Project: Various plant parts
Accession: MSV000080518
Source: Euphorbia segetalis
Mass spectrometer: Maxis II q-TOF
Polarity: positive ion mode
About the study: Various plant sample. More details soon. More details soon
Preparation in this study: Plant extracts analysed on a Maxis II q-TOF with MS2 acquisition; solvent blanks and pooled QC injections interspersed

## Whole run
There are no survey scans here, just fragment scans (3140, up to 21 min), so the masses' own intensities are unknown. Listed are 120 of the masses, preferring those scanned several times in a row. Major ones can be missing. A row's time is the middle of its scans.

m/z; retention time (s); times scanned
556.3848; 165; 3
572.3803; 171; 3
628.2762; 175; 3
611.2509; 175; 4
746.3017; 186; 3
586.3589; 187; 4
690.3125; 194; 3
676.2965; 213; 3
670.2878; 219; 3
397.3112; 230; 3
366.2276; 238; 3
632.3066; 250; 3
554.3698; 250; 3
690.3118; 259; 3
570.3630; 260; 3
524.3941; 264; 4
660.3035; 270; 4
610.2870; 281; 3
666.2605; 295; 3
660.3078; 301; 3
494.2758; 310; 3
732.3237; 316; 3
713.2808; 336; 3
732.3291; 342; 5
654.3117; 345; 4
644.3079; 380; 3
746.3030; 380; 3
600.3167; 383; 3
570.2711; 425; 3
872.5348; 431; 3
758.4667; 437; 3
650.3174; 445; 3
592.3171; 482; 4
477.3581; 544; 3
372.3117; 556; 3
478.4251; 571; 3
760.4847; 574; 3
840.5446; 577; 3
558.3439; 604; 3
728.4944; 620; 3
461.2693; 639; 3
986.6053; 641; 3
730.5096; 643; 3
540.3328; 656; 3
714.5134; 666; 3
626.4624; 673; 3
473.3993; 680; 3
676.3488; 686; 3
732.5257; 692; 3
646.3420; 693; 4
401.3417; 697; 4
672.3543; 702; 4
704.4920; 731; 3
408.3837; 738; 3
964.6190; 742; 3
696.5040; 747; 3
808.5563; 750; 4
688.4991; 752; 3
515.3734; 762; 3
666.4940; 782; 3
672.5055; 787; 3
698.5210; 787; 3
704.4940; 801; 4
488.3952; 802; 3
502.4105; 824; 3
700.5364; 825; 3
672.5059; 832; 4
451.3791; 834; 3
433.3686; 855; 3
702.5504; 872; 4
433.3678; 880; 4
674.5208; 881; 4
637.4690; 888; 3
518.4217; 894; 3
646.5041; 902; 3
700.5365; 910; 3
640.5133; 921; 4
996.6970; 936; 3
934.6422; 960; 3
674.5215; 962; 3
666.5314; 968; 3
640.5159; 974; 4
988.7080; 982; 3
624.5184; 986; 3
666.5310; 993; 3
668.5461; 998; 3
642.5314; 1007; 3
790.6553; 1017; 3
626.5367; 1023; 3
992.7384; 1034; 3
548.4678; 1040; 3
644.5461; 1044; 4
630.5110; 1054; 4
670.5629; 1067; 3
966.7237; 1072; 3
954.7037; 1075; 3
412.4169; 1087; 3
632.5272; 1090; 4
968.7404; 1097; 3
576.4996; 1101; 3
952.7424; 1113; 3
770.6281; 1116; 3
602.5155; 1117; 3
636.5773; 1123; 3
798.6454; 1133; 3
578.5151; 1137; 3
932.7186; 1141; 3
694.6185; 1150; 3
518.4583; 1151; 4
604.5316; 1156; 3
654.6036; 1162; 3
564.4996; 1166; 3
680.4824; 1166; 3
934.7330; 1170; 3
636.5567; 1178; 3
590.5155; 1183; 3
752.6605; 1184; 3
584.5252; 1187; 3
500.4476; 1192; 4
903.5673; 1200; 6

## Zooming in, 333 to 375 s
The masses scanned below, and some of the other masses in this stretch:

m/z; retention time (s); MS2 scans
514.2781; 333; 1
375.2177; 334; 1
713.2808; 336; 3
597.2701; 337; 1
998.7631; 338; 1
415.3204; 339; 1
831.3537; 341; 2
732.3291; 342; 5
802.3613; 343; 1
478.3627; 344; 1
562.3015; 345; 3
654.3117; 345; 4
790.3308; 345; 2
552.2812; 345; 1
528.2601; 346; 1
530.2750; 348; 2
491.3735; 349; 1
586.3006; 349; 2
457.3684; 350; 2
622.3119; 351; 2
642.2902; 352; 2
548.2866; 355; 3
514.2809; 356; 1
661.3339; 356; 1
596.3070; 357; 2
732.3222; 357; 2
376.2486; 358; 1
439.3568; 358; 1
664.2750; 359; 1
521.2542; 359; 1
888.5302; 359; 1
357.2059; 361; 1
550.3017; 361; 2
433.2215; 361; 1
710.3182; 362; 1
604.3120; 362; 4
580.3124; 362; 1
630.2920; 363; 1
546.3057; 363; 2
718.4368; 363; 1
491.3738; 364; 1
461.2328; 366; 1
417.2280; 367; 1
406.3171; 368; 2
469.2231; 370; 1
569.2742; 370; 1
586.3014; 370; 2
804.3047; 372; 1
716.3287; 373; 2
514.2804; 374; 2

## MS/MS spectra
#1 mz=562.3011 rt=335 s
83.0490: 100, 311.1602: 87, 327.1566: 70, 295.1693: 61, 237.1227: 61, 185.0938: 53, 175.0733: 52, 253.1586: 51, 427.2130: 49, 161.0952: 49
Composition C30H44NO9+; not identified further. A better scan would help confirm this.

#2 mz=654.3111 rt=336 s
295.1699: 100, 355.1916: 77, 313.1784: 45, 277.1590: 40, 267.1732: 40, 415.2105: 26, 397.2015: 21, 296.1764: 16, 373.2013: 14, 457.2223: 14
Composition C32H48NO13+; not identified further.
Assigned peaks:
- 267.1732 C19H23O+
- 277.1590 C20H21O+
- 295.1699 C20H23O2+
- 296.1764 C20H24O2+•
- 313.1784 C20H25O3+
- 355.1916 C25H25NO+•
- 373.2013 C22H29O5+
- 397.2015 C24H29O5+
- 415.2105 C24H31O6+
- 457.2223 C26H33O7+ loss of C6H15NO6

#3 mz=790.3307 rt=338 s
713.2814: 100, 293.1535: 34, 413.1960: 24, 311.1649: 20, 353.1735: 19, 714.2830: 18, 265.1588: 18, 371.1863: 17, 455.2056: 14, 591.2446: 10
[M+NH4]+ of C39H48O16; a weak lead is CC(=O)OCC(=O)OC1C2C(OC(=O)c3ccccc3)C(C)CC2(O)C(OC(C)=O)C2(C)C3C(CC1(OC(C)=O)C2OC(C)=O)C(=O)C(C)(C)C3OC(C)=O or something close to it.
Assigned peaks:
- 265.1588 C19H21O+
- 293.1535 C20H21O2+
- 311.1649 C20H23O3+
- 353.1735 C22H25O4+
- 371.1863 C25H25NO2+•
- 413.1960 C24H29O6+
- 455.2056 C26H31O7+
- 713.2814 C37H45O14+ loss of C2H7NO2
Ranked candidates for C39H48O16 [M+NH4]+:
- CC(=O)OCC(=O)OC1C2C(OC(=O)c3ccccc3)C(C)CC2(O)C(OC(C)=O)C2(C)C3C(CC1(OC(C)=O)C2OC(C)=O)C(=O)C(C)(C)C3OC(C)=O 0.23
- not listed 0.77

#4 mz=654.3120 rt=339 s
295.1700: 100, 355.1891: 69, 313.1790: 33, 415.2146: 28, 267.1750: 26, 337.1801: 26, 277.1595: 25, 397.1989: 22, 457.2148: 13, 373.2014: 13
C32H48NO13+; most likely C32H44O13 as [M+NH4]+. No structure assigned.
Assigned peaks:
- 295.1700 C20H23O2+
- 313.1790 C20H25O3+
- 337.1801 C22H25O3+
- 355.1891 C22H27O4+
- 373.2014 C22H29O5+
- 397.1989 C24H29O5+
- 415.2146 C17H35O11+

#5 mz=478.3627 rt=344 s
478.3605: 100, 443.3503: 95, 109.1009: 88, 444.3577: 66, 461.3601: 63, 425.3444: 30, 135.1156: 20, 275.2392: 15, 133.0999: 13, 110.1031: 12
Fragments with one fitting formula: 109.1009 C8H13+. Candidate ion formulas, none certain: C27H48N3O4+, score 0.18.

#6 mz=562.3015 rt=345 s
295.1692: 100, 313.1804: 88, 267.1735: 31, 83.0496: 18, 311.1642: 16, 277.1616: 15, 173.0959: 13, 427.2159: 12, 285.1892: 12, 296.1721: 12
C30H44NO9+; most likely C30H40O9 as [M+NH4]+. No structure assigned. Class: Prenol lipids.
Assigned peaks:
- 83.0496 C5H7O+
- 173.0959 C12H13O+
- 267.1735 C19H23O+
- 295.1692 C20H23O2+
- 311.1642 C20H23O3+
- 313.1804 C20H25O3+

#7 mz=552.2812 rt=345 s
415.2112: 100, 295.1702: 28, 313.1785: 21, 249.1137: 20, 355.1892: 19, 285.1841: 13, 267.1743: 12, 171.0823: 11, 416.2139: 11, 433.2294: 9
C28H42NO10+; most likely C28H38O10 as [M+NH4]+. No structure assigned. Class: Prenol lipids.
Assigned peaks:
- 249.1137 C17H15NO+•
- 267.1743 C19H23O+
- 285.1841 C19H25O2+
- 313.1785 C20H25O3+
- 355.1892 C22H27O4+ loss of C6H15NO6
- 415.2112 C24H31O6+ loss of C4H11NO4
Ranked candidates for C28H38O10 [M+NH4]+:
- C=C1C(OC(C)=O)CC(=O)C(C)(C)C=CC(C)C(=O)C2(OC(C)=O)CC(C)C(OC(C)=O)C2C1OC(C)=O 0.12
- CC(=O)OC1C(=O)C(C)=CC23OC2(CC(C)C3OC(C)=O)C(OC(C)=O)C(C)C(OC(C)=O)C2C1C2(C)C 0.08
- not listed 0.80

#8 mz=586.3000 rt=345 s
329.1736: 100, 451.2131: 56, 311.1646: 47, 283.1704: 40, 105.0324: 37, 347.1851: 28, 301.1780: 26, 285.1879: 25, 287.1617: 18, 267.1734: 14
Best ion formula, uncertain: C32H44NO9+. A better scan would help confirm this.
Assigned peaks:
- 105.0324 C7H5O+
- 267.1734 C19H23O+
- 301.1780 C19H25O3+
- 311.1646 C20H23O3+
- 329.1736 C20H25O4+
- 347.1851 C20H27O5+
- 451.2131 C30H29NO3+•

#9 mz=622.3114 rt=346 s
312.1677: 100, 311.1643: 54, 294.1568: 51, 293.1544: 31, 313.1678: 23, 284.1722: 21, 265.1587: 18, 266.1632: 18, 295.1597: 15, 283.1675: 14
Not annotated.

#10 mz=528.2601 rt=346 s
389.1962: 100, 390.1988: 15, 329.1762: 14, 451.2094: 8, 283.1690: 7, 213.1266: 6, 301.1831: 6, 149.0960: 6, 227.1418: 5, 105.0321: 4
C29H38NO8+; most likely C29H34O8 as [M+NH4]+. No structure assigned.
Assigned peaks:
- 149.0960 C10H13O+
- 213.1266 C15H17O+
- 227.1418 C16H19O+
- 283.1690 C19H23O2+
- 329.1762 C23H23NO+•
- 389.1962 C22H29O6+ loss of C7H9NO2
- 451.2094 C27H31O6+ loss of C2H7NO2

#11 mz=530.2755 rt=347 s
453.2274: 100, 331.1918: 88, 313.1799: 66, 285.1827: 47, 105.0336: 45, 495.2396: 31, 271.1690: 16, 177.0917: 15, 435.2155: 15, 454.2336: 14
Composition C29H40NO8+; not identified further.
Assigned peaks:
- 105.0336 C7H5O+
- 271.1690 C18H23O2+
- 313.1799 C20H25O3+
- 331.1918 C23H25NO+•
- 435.2155 C27H31O5+
- 453.2274 C27H33O6+ loss of C2H7NO2

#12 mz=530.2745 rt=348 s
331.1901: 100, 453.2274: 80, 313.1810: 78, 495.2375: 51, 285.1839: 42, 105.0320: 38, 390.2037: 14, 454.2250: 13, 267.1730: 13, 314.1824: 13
C29H40NO8+; most likely C29H36O8 as [M+NH4]+. No structure assigned.
Assigned peaks:
- 267.1730 C19H23O+
- 285.1839 C19H25O2+
- 331.1901 C20H27O4+ loss of C9H13NO4
- 390.2037 C22H30O6+•
- 453.2274 C27H33O6+ loss of C2H7NO2
- 495.2375 C29H35O7+ loss of H2O + NH3

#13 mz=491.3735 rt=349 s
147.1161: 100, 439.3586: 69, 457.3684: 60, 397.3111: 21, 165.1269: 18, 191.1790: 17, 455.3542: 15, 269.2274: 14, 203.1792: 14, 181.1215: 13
Composition C30H51O5+; not identified further.
Assigned peaks:
- 147.1161 C11H15+
- 165.1269 C11H17O+
- 181.1215 C11H17O2+
- 191.1790 C14H23+
- 203.1792 C15H23+
- 397.3111 C27H41O2+

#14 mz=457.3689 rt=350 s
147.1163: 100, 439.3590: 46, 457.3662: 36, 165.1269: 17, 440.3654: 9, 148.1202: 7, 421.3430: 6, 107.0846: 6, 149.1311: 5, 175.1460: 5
Composition C30H49O3+; not identified further.
Assigned peaks:
- 107.0846 C8H11+
- 147.1163 C11H15+
- 149.1311 C11H17+
- 165.1269 C11H17O+
- 457.3662 C30H49O3+ precursor

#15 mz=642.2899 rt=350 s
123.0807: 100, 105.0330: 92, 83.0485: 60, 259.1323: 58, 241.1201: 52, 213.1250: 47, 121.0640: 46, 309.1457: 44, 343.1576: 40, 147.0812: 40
C34H44NO11+; most likely C34H43NO11 as [M+H]+. No structure assigned. A better scan would help confirm this.
Assigned peaks:
- 83.0485 C5H7O+
- 105.0330 C7H5O+
- 121.0640 C8H9O+
- 123.0807 C8H11O+
- 259.1323 C16H19O3+
- 343.1576 C13H27O10+
Ranked candidates for C34H43NO11 [M+H]+:
- C=C1C(OC(C)=O)CC(OC(=O)c2cccnc2)C(C)(C)C=CC(C)C(=O)C2(OC(C)=O)CC(C)C(OC(C)=O)C2C1OC(C)=O 0.22
- C=C1CC(OC(C)=O)C(OC(=O)c2cccnc2)C(C)(C)C=CC(C)C(=O)C2(OC(C)=O)CC(C)C(OC(C)=O)C2C1OC(C)=O 0.06
- not listed 0.72

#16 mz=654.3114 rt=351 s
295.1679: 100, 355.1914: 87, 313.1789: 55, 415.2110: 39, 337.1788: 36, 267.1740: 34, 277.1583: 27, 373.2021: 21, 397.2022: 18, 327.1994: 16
Composition C32H48NO13+; not identified further.
Assigned peaks:
- 267.1740 C19H23O+
- 277.1583 C20H21O+
- 295.1679 C20H23O2+
- 313.1789 C20H25O3+
- 327.1994 C14H31O8+
- 337.1788 C22H25O3+
- 355.1914 C25H25NO+•
- 415.2110 C24H31O6+

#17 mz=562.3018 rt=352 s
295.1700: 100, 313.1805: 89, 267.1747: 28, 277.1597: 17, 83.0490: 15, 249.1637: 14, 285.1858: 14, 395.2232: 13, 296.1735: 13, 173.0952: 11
C30H44NO9+; most likely C30H40O9 as [M+NH4]+. No structure assigned. Class: Prenol lipids.
Assigned peaks:
- 83.0490 C5H7O+
- 173.0952 C12H13O+
- 249.1637 C19H21+
- 267.1747 C19H23O+
- 313.1805 C20H25O3+
- 395.2232 C28H29NO+•

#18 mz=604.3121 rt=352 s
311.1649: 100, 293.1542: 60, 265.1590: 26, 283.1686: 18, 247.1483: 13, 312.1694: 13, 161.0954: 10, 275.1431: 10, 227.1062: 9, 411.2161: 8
C32H46NO10+; most likely C32H42O10 as [M+NH4]+. No structure assigned. Class: Prenol lipids.
Assigned peaks:
- 161.0954 C11H13O+
- 227.1062 C15H15O2+
- 247.1483 C19H19+
- 265.1590 C19H21O+
- 275.1431 C20H19O+
- 283.1686 C19H23O2+
- 293.1542 C20H21O2+
- 311.1649 C20H23O3+
- 411.2161 C25H31O5+ loss of C7H15NO5

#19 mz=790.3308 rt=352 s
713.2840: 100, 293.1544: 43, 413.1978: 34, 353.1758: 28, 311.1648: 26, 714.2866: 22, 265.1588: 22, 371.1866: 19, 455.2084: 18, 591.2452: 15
Composition C39H52NO16+; not identified further.
Assigned peaks:
- 265.1588 C19H21O+
- 311.1648 C20H23O3+
- 353.1758 C25H23NO+•
- 371.1866 C25H25NO2+•
- 413.1978 C27H27NO3+•
- 455.2084 C29H29NO4+•
- 591.2452 C33H37NO9+•
- 713.2840 C33H47NO16+•

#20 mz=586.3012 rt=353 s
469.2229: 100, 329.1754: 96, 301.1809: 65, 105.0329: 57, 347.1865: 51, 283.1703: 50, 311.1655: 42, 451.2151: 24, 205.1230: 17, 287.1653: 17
Composition C32H44NO9+; not identified further.
Assigned peaks:
- 105.0329 C7H5O+
- 287.1653 C21H21N+•
- 301.1809 C22H23N+•
- 311.1655 C23H21N+•
- 329.1754 C20H25O4+
- 347.1865 C23H25NO2+•
- 451.2151 C30H29NO3+•

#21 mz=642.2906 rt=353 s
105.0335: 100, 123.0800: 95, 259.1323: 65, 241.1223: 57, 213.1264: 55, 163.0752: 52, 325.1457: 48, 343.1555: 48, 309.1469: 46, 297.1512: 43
C34H44NO11+; most likely C34H43NO11 as [M+H]+. No structure assigned. A better scan would help confirm this.
Assigned peaks:
- 105.0335 C7H5O+
- 123.0800 C8H11O+
- 163.0752 C10H11O2+
- 213.1264 C15H17O+
- 241.1223 C16H17O2+
- 259.1323 C16H19O3+
- 297.1512 C22H19N+•
- 309.1469 C20H21O3+
- 325.1457 C23H19NO+•
- 343.1555 C23H21NO2+•
Ranked candidates for C34H43NO11 [M+H]+:
- C=C1C(OC(C)=O)CC(OC(=O)c2cccnc2)C(C)(C)C=CC(C)C(=O)C2(OC(C)=O)CC(C)C(OC(C)=O)C2C1OC(C)=O 0.22
- C=C1CC(OC(C)=O)C(OC(=O)c2cccnc2)C(C)(C)C=CC(C)C(=O)C2(OC(C)=O)CC(C)C(OC(C)=O)C2C1OC(C)=O 0.06
- not listed 0.72

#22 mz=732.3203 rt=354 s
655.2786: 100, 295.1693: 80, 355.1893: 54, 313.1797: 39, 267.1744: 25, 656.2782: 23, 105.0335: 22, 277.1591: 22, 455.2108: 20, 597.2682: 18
C37H50NO14+; most likely C37H46O14 as [M+NH4]+. No structure assigned. Class: Carboxylic acids and derivatives.
Assigned peaks:
- 105.0335 C7H5O+
- 267.1744 C19H23O+
- 277.1591 C20H21O+
- 295.1693 C20H23O2+
- 313.1797 C20H25O3+
- 355.1893 C22H27O4+
- 455.2108 C19H35O12+
- 597.2682 C33H41O10+ loss of C4H9NO4
- 656.2782 C35H44O12+•

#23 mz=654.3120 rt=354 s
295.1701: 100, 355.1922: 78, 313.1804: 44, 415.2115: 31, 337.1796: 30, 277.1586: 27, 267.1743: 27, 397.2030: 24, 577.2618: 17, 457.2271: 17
Composition C32H48NO13+; not identified further.
Assigned peaks:
- 267.1743 C19H23O+
- 277.1586 C20H21O+
- 313.1804 C20H25O3+
- 337.1796 C22H25O3+
- 355.1922 C25H25NO+•
- 415.2115 C24H31O6+
- 457.2271 C19H37O12+ loss of C13H11NO
- 577.2618 C30H41O11+ loss of C2H7NO2

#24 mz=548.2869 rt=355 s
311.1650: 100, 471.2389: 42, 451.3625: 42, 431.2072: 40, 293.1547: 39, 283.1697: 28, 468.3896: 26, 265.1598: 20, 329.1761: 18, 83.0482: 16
C29H42NO9+; most likely C29H38O9 as [M+NH4]+. No structure assigned.

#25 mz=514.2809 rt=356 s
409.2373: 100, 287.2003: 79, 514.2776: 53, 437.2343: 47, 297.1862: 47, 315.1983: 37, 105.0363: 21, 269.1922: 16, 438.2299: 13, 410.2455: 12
Best ion formula, uncertain: C29H40NO7+.
Assigned peaks:
- 287.2003 C19H27O2+
- 315.1983 C23H25N+•
- 409.2373 C26H33O4+ loss of C3H7NO3
- 410.2455 C26H34O4+•
- 514.2776 C29H40NO7+ precursor

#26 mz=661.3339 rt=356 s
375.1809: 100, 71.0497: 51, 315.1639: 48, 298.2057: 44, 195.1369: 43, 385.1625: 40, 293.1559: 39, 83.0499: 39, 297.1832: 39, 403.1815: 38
Fragments with one fitting formula: 71.0497 C4H7O+.

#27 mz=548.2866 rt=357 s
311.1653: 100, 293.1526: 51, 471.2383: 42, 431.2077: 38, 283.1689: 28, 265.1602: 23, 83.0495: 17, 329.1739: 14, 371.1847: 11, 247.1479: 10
Composition C29H42NO9+; not identified further.
Assigned peaks:
- 83.0495 C5H7O+
- 247.1479 C19H19+
- 283.1689 C19H23O2+
- 293.1526 C20H21O2+
- 329.1739 C20H25O4+
- 371.1847 C22H27O5+ loss of C7H15NO4
- 431.2077 C27H29NO4+•
- 471.2383 C27H35O7+ loss of C2H7NO2

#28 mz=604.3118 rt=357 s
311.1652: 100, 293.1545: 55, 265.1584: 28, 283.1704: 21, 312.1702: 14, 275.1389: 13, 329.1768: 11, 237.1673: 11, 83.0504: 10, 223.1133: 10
Composition C32H46NO10+; not identified further. Class: Prenol lipids.
Assigned peaks:
- 265.1584 C19H21O+
- 311.1652 C23H21N+•
- 329.1768 C23H23NO+•

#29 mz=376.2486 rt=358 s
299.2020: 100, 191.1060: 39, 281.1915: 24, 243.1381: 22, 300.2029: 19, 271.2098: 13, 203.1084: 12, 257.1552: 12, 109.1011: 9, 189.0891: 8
Fragments with one fitting formula: 109.1011 C8H13+.

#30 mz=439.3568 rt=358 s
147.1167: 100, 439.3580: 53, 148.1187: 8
Composition C30H47O2+; not identified further. A better scan would help confirm this.
Assigned peaks:
- 147.1167 C11H15+
- 439.3580 C30H47O2+ precursor

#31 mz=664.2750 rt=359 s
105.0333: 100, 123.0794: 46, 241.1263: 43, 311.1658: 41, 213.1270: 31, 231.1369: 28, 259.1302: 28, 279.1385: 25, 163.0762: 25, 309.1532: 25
Best ion formula, uncertain: C34H43NNaO11+. A better scan would help confirm this.
Assigned peaks:
- 105.0333 C7H5O+
- 123.0794 C8H11O+
- 213.1270 C15H17O+
- 231.1369 C15H19O2+
- 259.1302 C14H20NaO3+
- 279.1385 C19H19O2+
- 309.1532 C13H25O8+
- 311.1658 C23H21N+•
Ranked candidates for C34H43NO11 [M+Na]+:
- C=C1C(OC(C)=O)CC(OC(=O)c2cccnc2)C(C)(C)C=CC(C)C(=O)C2(OC(C)=O)CC(C)C(OC(C)=O)C2C1OC(C)=O 0.10
- not listed 0.90

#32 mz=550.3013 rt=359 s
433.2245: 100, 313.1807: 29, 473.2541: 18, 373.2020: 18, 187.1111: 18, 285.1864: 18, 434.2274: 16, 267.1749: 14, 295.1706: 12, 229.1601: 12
Composition C29H44NO9+; not identified further. Class: Prenol lipids.
Assigned peaks:
- 187.1111 C13H15O+
- 267.1749 C19H23O+
- 433.2245 C27H31NO4+•
- 473.2541 C27H37O7+ loss of C2H7NO2

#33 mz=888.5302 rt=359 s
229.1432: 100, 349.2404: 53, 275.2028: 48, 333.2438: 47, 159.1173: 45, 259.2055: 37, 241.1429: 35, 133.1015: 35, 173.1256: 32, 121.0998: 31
Unknown.

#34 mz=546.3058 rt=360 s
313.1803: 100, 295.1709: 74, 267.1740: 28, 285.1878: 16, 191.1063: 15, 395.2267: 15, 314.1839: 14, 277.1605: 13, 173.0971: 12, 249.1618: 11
C30H44NO8+; most likely C30H40O8 as [M+NH4]+. No structure assigned.

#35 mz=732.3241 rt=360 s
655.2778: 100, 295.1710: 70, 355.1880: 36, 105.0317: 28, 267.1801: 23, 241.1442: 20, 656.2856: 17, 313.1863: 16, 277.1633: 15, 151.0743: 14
Composition C37H50NO14+; not identified further. A better scan would help confirm this.

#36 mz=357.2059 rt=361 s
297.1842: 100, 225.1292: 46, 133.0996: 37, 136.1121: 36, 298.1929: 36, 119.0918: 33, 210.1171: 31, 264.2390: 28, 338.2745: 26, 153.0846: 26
Best ion formula, uncertain: C22H29O4+. Some main peaks are unassigned, so the spectrum may be mixed.

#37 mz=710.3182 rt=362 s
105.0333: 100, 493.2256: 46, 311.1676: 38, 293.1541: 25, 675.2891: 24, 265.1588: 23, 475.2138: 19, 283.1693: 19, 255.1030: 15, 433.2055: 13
Composition C38H48NO12+; not identified further.
Assigned peaks:
- 105.0333 C7H5O+
- 255.1030 C19H13N+•
- 265.1588 C19H21O+
- 283.1693 C19H23O2+
- 293.1541 C20H21O2+
- 311.1676 C23H21N+•
- 433.2055 C20H33O10+
- 493.2256 C22H37O12+

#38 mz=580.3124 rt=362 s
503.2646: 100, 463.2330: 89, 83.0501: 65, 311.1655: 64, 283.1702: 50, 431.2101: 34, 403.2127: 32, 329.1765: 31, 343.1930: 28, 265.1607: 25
Composition C30H46NO10+; not identified further. Class: Prenol lipids.
Assigned peaks:
- 311.1655 C23H21N+•
- 431.2101 C27H29NO4+•
- 463.2330 C25H35O8+ loss of C5H11NO2
- 503.2646 C28H39O8+ loss of C2H7NO2

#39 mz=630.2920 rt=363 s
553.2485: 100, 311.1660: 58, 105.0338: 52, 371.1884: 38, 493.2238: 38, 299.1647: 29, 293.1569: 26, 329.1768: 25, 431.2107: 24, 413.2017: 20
Composition C33H44NO11+; not identified further.
Assigned peaks:
- 105.0338 C7H5O+
- 299.1647 C19H23O3+
- 311.1660 C23H21N+•
- 329.1768 C23H23NO+•
- 371.1884 C25H25NO2+•
- 413.2017 C17H33O11+
- 493.2238 C32H31NO4+•
- 553.2485 C27H39NO11+•

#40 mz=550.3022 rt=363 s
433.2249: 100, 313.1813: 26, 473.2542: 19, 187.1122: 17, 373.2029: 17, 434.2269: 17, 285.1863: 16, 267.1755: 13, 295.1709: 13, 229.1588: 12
Composition C29H44NO9+; not identified further. Class: Prenol lipids.
Assigned peaks:
- 187.1122 C13H15O+
- 229.1588 C16H21O+
- 433.2249 C27H31NO4+•
- 473.2542 C27H37O7+ loss of C2H7NO2

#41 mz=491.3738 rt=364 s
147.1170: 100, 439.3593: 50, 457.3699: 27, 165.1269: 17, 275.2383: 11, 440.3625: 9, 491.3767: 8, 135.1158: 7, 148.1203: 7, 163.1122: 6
C30H51O5+; most likely C30H50O5 as [M+H]+. No structure assigned.
Assigned peaks:
- 135.1158 C10H15+
- 147.1170 C11H15+
- 163.1122 C11H15O+
- 165.1269 C11H17O+
- 491.3767 C30H51O5+ precursor

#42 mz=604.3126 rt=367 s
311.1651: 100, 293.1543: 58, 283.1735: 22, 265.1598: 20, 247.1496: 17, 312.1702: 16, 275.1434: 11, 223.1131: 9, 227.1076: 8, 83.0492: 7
Composition C32H46NO10+; not identified further. Class: Prenol lipids.
Assigned peaks:
- 83.0492 C5H7O+
- 275.1434 C20H19O+
- 283.1735 C12H27O7+
- 293.1543 C20H21O2+
- 311.1651 C23H21N+•

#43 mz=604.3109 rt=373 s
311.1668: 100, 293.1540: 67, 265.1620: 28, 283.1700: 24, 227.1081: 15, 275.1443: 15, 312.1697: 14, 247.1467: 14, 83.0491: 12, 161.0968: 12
Composition C32H46NO10+; not identified further. Class: Prenol lipids.
Assigned peaks:
- 83.0491 C5H7O+
- 247.1467 C19H19+
- 293.1540 C20H21O2+
- 311.1668 C23H21N+•

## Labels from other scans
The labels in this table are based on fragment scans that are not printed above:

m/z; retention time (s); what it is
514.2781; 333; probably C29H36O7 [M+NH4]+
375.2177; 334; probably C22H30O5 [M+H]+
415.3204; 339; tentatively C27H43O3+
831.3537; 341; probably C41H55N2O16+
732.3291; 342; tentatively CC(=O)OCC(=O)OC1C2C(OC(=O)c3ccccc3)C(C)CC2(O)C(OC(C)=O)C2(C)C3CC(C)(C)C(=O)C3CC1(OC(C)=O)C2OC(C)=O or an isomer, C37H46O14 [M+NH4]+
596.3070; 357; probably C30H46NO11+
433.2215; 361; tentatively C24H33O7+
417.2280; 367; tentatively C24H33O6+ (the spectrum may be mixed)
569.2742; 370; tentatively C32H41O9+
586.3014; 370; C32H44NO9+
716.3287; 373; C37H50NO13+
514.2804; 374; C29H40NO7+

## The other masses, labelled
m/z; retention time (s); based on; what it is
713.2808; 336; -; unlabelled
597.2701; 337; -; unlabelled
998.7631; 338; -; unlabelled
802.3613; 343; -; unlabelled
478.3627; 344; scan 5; unlabelled
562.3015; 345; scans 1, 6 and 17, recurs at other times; probably C30H40O9 [M+NH4]+ (perhaps background, or a peak's tail)
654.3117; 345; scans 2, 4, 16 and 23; probably C32H44O13 [M+NH4]+
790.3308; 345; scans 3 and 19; tentatively CC(=O)OCC(=O)OC1C2C(OC(=O)c3ccccc3)C(C)CC2(O)C(OC(C)=O)C2(C)C3C(CC1(OC(C)=O)C2OC(C)=O)C(=O)C(C)(C)C3OC(C)=O or an isomer, C39H48O16 [M+NH4]+
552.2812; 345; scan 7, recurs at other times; probably C28H38O10 [M+NH4]+ (perhaps background, or a peak's tail)
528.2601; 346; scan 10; probably C29H34O8 [M+NH4]+
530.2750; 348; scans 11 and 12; probably C29H36O8 [M+NH4]+
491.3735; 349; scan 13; C30H51O5+
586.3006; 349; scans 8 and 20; tentatively C32H44NO9+
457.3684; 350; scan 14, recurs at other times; C30H49O3+ (perhaps background, or a peak's tail)
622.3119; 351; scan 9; unlabelled
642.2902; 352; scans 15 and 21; probably C34H43NO11 [M+H]+
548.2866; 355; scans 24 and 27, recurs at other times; probably C29H38O9 [M+NH4]+ (perhaps background, or a peak's tail)
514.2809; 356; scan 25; tentatively C29H40NO7+
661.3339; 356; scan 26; unlabelled
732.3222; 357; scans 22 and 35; probably C37H46O14 [M+NH4]+
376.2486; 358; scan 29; unlabelled
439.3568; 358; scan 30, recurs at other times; probably C30H47O2+ (perhaps background, or a peak's tail)
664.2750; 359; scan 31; tentatively C34H43NNaO11+
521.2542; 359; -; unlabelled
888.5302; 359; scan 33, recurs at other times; unlabelled (perhaps background, or a peak's tail)
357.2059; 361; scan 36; tentatively C22H29O4+ (the spectrum may be mixed)
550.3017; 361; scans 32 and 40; C29H44NO9+
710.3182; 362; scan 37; C38H48NO12+
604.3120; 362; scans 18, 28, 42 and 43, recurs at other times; probably C32H42O10 [M+NH4]+ (perhaps background, or a peak's tail)
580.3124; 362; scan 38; C30H46NO10+
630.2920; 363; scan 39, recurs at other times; C33H44NO11+ (perhaps background, or a peak's tail)
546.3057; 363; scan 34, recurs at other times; probably C30H40O8 [M+NH4]+ (perhaps background, or a peak's tail)
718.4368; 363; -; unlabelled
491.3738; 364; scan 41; probably C30H50O5 [M+H]+
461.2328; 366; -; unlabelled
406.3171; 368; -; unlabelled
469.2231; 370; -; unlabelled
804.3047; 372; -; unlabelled